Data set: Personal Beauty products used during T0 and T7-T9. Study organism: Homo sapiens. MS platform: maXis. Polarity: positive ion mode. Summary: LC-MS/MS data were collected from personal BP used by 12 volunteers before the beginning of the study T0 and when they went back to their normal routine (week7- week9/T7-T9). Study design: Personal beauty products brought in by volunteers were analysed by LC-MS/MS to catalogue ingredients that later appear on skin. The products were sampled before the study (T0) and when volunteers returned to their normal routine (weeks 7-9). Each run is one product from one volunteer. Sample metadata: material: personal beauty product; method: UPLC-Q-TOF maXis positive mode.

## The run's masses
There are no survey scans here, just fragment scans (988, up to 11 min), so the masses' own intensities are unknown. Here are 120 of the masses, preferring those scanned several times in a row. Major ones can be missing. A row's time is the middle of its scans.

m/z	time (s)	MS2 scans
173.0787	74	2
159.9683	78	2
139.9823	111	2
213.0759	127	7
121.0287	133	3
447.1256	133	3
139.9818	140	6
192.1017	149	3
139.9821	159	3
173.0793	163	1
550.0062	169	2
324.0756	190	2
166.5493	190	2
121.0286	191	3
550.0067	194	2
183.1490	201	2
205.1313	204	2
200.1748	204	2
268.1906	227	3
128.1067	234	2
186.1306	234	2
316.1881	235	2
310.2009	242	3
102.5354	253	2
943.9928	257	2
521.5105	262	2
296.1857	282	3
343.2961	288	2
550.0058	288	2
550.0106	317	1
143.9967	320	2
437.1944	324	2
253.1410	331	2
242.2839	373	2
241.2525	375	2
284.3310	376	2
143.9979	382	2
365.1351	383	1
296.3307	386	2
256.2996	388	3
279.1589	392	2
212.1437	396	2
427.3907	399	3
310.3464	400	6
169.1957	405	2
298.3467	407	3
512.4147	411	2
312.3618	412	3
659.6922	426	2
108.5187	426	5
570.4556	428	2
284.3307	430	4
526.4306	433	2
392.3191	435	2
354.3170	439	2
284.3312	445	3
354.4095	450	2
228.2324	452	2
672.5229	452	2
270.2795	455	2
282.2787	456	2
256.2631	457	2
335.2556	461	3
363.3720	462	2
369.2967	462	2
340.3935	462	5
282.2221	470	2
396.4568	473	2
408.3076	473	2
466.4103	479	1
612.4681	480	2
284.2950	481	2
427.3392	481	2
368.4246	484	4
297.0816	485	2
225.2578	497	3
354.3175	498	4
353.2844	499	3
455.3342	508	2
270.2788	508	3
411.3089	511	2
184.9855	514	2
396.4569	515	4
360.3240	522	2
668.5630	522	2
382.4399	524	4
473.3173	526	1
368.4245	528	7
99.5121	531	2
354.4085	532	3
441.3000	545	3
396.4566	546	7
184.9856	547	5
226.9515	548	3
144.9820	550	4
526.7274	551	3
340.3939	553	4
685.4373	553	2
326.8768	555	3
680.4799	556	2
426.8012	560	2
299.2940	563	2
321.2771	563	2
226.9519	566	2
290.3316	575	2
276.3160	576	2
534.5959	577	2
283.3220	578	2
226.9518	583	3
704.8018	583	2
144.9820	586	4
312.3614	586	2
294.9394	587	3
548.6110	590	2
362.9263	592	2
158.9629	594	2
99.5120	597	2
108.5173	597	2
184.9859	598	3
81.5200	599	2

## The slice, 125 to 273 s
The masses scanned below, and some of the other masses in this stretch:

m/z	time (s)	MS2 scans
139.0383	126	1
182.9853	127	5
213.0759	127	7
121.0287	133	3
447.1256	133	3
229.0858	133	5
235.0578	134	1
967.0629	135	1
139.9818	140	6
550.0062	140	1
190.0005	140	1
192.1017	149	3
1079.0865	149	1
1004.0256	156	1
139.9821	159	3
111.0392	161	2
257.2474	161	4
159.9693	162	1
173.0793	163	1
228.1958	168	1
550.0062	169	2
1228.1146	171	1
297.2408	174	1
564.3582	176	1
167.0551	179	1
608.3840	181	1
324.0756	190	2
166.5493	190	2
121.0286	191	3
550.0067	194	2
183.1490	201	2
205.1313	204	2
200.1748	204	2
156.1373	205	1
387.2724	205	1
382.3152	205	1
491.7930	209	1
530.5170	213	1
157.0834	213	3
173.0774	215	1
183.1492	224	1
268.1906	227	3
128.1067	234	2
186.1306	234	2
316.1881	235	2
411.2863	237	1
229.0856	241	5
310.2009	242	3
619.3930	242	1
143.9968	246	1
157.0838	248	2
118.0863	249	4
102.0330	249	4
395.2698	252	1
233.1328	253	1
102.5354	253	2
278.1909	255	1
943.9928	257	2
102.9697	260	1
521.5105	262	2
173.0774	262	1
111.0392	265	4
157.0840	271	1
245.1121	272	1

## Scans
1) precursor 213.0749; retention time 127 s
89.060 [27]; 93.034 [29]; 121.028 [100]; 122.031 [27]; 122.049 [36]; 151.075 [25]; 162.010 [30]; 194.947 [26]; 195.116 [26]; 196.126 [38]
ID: Formula: undetermined. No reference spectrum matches.

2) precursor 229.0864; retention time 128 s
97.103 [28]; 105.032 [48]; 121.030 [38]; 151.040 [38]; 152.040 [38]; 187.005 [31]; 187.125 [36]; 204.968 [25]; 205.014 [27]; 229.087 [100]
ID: The ion is C14H13O3+. A better scan would help confirm this. Much of the strong signal is not assigned to this ion.

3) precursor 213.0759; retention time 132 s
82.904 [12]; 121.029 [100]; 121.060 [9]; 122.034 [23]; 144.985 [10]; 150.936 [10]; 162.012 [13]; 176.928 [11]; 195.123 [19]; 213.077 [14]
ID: Best ion formula, uncertain: C10H13O5+.
Peak formulas, by exact mass: 121.029 C7H5O2+ loss of C3H8O3 | 213.077 C10H13O5+ (precursor)
Candidates for C10H12O5 [M+H]+, with the chance of each: 2,3-dihydroxypropyl 2-hydroxybenzoate, O=C(OCC(O)CO)c1ccccc1O: 22% | 2,3-dihydroxypropyl 4-hydroxybenzoate, O=C(OCC(O)CO)c1ccc(O)cc1: 5% | not listed: 73%

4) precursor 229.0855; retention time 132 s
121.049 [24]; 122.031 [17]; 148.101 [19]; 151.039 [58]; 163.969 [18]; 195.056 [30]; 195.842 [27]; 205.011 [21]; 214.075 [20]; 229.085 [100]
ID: The ion is C14H13O3+. A better scan would help confirm this. Much of the strong signal is not assigned to this ion.

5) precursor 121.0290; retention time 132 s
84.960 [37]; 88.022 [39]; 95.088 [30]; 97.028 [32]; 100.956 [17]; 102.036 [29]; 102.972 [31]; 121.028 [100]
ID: Best ion formula, uncertain: C7H5O2+. This ion alone may not settle the call. Much of the strong signal is not assigned to this ion.

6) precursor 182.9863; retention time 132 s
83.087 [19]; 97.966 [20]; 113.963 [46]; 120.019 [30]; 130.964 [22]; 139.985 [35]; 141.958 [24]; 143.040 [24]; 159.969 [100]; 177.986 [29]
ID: Likely inorganic or metal-containing ion. A better scan would help confirm this.

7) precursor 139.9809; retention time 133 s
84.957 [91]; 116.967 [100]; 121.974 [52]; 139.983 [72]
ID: Likely inorganic or metal-containing ion. A better scan would help confirm this.

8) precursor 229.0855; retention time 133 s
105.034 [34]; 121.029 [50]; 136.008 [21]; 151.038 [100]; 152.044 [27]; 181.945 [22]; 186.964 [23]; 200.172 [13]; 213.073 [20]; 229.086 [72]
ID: Likely formula C14H12O3 ([M+H]+, ion C14H13O3+).
Peak formulas, by exact mass: 105.034 C7H5O+ | 121.029 C7H5O2+ | 151.038 C8H7O3+ loss of C6H6 | 229.086 C14H13O3+ (precursor)
Candidates for C14H12O3 [M+H]+, with the chance of each: oxybenzone, COc1ccc(C(=O)c2ccccc2)c(O)c1: 47% | (2-hydroxy-5-methoxyphenyl)-phenylmethanone, COc1ccc(O)c(C(=O)c2ccccc2)c1: 7% | (4-hydroxy-3-methoxyphenyl)-phenylmethanone, COc1cc(C(=O)c2ccccc2)ccc1O: 4% | not listed: 42%

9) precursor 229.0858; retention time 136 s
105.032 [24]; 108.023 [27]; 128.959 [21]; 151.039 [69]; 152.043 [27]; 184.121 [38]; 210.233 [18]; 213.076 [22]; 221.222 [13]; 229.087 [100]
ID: Likely formula C14H12O3 ([M+H]+, ion C14H13O3+). Much of the strong signal is not assigned to this ion.

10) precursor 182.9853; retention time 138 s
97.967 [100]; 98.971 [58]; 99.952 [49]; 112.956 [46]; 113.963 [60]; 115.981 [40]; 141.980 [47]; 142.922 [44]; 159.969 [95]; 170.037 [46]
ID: Likely inorganic or metal-containing ion. A better scan would help confirm this.

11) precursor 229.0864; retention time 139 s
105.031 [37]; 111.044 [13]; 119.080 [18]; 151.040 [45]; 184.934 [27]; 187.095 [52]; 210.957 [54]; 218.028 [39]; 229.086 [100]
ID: Best ion formula, uncertain: C14H13O3+.

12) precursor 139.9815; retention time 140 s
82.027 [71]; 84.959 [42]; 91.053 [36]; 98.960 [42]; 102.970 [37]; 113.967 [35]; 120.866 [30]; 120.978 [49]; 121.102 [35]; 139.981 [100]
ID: Likely inorganic or metal-containing ion. A better scan would help confirm this.

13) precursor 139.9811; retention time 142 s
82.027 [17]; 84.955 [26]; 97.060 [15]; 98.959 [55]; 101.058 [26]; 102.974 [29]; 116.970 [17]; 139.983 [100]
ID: Likely inorganic or metal-containing ion. A better scan would help confirm this.

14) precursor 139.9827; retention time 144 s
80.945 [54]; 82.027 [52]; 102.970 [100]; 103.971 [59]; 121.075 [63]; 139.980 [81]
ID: Likely inorganic or metal-containing ion. A better scan would help confirm this.

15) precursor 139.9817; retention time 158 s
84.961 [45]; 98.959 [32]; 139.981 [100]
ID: Likely inorganic or metal-containing ion. A better scan would help confirm this.

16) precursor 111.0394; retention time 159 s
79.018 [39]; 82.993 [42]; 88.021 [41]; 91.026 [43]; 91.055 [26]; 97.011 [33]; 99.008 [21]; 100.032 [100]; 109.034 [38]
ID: Formula: undetermined. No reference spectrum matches.

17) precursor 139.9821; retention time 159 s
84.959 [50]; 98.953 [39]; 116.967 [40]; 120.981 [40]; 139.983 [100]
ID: Likely inorganic or metal-containing ion. A better scan would help confirm this.

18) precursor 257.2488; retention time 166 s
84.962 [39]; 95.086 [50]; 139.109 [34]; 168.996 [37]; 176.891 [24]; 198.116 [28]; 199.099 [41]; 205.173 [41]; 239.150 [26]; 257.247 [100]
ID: Best ion formula, uncertain: C16H33O2+. A better scan would help confirm this. Much of the strong signal is not assigned to this ion.

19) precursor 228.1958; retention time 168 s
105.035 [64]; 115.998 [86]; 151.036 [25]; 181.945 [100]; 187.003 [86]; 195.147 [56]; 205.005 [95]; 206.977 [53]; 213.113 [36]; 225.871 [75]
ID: Best ion formula, uncertain: C13H26NO2+. Much of the strong signal is not assigned to this ion.

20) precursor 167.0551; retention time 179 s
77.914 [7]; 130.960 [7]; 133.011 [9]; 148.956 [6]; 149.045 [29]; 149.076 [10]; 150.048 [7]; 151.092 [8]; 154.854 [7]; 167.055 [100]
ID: Best ion formula, uncertain: C5H11O6+. The call may need more than this one scan.

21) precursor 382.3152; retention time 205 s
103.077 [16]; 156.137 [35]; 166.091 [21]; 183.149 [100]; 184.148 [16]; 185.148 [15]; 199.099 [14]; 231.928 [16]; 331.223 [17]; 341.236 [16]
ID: Best ion formula, uncertain: C20H40N5O2+. This ion alone may not settle the call. Much of the strong signal is not assigned to this ion.

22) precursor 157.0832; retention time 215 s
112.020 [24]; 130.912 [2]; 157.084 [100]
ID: Best ion formula, uncertain: C6H14NaO3+. This ion alone may not settle the call.

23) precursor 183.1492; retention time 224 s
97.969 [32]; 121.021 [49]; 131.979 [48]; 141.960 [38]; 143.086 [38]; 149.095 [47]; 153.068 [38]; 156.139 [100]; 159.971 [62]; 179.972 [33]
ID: Best ion formula, uncertain: C10H19N2O+. The call may need more than this one scan. Much of the strong signal is not assigned to this ion.

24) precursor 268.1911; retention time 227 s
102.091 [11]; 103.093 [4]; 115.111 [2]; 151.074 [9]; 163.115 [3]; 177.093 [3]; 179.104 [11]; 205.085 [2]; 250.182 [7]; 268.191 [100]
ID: Likely formula C15H25NO3 ([M+H]+, ion C15H26NO3+).

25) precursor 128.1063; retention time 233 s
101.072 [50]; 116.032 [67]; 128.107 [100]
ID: Best ion formula, uncertain: C7H14NO+. A better scan would help confirm this.

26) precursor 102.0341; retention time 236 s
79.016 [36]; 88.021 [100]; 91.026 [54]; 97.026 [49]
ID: Best ion formula, uncertain: C7H4N+. This ion alone may not settle the call. Much of the strong signal is not assigned to this ion.

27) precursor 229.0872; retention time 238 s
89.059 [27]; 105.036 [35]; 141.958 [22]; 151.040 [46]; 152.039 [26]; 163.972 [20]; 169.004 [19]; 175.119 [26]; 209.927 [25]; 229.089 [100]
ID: Mass differences fit C6H6 to 151.040. Formula: undetermined. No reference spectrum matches.

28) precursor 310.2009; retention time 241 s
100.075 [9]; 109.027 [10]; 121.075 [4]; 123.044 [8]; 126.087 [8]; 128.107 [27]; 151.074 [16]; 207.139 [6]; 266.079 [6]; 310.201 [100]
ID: Likely formula C17H27NO4 ([M+H]+, ion C17H28NO4+).
Peak formulas, by exact mass: 100.075 C5H10NO+ | 109.027 C6H5O2+ | 123.044 C7H7O2+ | 128.107 C7H14NO+ | 151.074 C9H11O2+ | 207.139 C13H19O2+ | 310.201 C17H28NO4+ (precursor)

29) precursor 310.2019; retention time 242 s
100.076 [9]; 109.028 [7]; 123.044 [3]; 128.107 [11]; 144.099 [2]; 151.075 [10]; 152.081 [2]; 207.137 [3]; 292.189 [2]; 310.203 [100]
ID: The ion is C17H28NO4+. Likely class: Phenol ethers.
Peak formulas, by exact mass: 100.076 C5H10NO+ | 109.028 C6H5O2+ | 123.044 C7H7O2+ | 128.107 C7H14NO+ | 151.075 C9H11O2+ | 207.137 C13H19O2+ | 292.189 C17H26NO3+ loss of H2O | 310.203 C17H28NO4+ (precursor)

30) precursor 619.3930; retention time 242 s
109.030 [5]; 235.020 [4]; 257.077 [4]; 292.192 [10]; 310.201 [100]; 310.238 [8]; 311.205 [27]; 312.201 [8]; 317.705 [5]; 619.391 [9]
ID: Appears at about the same time as scan 28, and together they fit one molecule, C17H27NO4, as [M+H]+ there and [2M+H]+ here. So this ion is probably C34H55N2O8+.
Peak formulas, by exact mass: 109.030 C6H5O2+ | 235.020 C6H7N2O8+ | 257.077 C10H13N2O6+ | 292.192 C17H26NO3+ | 310.201 C17H28NO4+ | 310.238 C18H32NO3+ | 312.201 C13H30NO7+ | 619.391 C34H55N2O8+ (precursor)

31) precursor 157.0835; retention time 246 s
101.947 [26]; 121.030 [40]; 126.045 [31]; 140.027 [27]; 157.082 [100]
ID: Best ion formula, uncertain: C6H14NaO3+. This ion alone may not settle the call.

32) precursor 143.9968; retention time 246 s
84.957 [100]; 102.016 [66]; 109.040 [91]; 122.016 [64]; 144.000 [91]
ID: Likely inorganic or metal-containing ion. A better scan would help confirm this.

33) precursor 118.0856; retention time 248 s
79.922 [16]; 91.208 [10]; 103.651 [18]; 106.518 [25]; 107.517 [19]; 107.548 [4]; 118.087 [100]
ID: Best ion formula, uncertain: C5H12NO2+. A better scan would help confirm this.

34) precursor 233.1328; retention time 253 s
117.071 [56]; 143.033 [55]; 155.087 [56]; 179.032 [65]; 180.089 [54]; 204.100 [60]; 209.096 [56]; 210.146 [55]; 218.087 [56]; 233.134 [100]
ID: Best ion formula, uncertain: C18H17+. May be an in-source fragment. Much of the strong signal is not assigned to this ion.

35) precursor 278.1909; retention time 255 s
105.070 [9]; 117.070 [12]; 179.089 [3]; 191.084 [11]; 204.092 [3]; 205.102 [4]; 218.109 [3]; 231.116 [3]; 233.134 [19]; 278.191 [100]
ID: The ion is C20H24N+.
Peak formulas, by exact mass: 105.070 C8H9+ | 117.070 C9H9+ | 191.084 C15H11+ loss of C5H13N | 205.102 C16H13+ loss of C4H11N | 233.134 C18H17+ loss of C2H7N | 278.191 C20H24N+ (precursor)

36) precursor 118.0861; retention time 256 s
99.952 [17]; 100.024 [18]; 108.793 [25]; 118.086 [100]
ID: Best ion formula, uncertain: C5H12NO2+.

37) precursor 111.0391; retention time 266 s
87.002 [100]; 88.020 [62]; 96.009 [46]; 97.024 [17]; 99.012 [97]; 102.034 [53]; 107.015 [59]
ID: Formula: undetermined. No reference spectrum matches.

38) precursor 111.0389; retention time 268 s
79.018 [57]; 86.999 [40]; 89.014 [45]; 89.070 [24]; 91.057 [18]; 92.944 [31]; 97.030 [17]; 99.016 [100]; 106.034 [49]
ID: Formula: undetermined. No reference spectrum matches.

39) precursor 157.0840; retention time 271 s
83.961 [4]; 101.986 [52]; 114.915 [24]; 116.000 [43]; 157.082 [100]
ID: Best ion formula, uncertain: C6H14NaO3+. This ion alone may not settle the call.

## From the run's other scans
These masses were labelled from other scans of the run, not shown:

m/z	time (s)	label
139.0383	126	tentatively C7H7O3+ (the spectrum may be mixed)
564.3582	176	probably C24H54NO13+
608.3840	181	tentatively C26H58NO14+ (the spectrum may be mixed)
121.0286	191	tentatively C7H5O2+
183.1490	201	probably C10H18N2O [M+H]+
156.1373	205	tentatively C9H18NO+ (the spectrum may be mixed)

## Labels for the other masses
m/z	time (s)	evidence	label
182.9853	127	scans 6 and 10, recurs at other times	probably an inorganic or metal-containing ion (perhaps background, or a peak's tail)
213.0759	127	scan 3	tentatively C10H13O5+
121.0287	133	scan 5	tentatively C7H5O2+ (the spectrum may be mixed)
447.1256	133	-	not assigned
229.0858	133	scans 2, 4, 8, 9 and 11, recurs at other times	probably C14H12O3 [M+H]+ (perhaps background, or a peak's tail)
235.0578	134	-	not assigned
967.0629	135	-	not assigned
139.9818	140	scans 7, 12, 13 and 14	probably an inorganic or metal-containing ion
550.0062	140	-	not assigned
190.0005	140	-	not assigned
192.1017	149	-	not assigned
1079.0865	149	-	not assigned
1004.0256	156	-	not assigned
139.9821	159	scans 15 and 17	probably an inorganic or metal-containing ion
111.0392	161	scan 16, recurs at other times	not assigned (perhaps background, or a peak's tail)
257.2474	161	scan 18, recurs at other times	tentatively C16H33O2+ (the spectrum may be mixed) (perhaps background, or a peak's tail)
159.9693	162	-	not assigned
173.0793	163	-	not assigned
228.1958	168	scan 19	tentatively C13H26NO2+ (the spectrum may be mixed)
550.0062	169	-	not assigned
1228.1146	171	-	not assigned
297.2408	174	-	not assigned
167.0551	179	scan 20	tentatively C5H11O6+
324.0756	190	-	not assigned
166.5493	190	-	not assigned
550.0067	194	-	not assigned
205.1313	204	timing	probably [M+Na]+ of the molecule that gives 183.1490 (C10H18N2O)
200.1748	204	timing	probably [M+NH4]+ of the molecule that gives 183.1490 (C10H18N2O)
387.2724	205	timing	probably [2M+Na]+ of the molecule that gives 183.1490 (C10H18N2O)
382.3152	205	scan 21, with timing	probably [2M+NH4]+ of the molecule that gives 183.1490 (C10H18N2O)
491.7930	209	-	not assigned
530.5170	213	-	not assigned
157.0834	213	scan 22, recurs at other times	tentatively C6H14NaO3+ (perhaps background, or a peak's tail)
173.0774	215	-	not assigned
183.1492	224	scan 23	tentatively C10H19N2O+ (the spectrum may be mixed)
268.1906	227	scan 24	probably C15H25NO3 [M+H]+
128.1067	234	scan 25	tentatively C7H14NO+
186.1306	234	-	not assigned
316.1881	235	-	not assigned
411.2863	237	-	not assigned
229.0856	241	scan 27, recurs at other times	not assigned (perhaps background, or a peak's tail)
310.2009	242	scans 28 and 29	probably C17H27NO4 [M+H]+
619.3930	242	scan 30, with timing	probably [2M+H]+ of the molecule that gives 310.2009 (C17H27NO4)
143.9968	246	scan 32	probably an inorganic or metal-containing ion
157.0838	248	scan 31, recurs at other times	tentatively C6H14NaO3+ (perhaps background, or a peak's tail)
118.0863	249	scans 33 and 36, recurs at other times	tentatively C5H12NO2+ (perhaps background, or a peak's tail)
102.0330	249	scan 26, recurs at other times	tentatively C7H4N+ (the spectrum may be mixed) (perhaps background, or a peak's tail)
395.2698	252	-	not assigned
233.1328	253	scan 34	tentatively C18H17+ (the spectrum may be mixed)
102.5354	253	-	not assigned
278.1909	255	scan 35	C20H24N+
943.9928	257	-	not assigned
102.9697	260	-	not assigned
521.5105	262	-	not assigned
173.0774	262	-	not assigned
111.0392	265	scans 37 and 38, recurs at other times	not assigned (perhaps background, or a peak's tail)
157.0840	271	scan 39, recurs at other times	tentatively C6H14NaO3+ (perhaps background, or a peak's tail)
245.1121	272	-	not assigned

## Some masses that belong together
- At 201 s, 5 masses probably come from one molecule, C10H18N2O: 183.1490 [M+H]+, 205.1313 [M+Na]+, 200.1748 [M+NH4]+, 387.2724 [2M+Na]+ and 382.3152 [2M+NH4]+.
- At 242 s, 2 masses probably come from one molecule, C17H27NO4: 310.2009 [M+H]+ and 619.3930 [2M+H]+.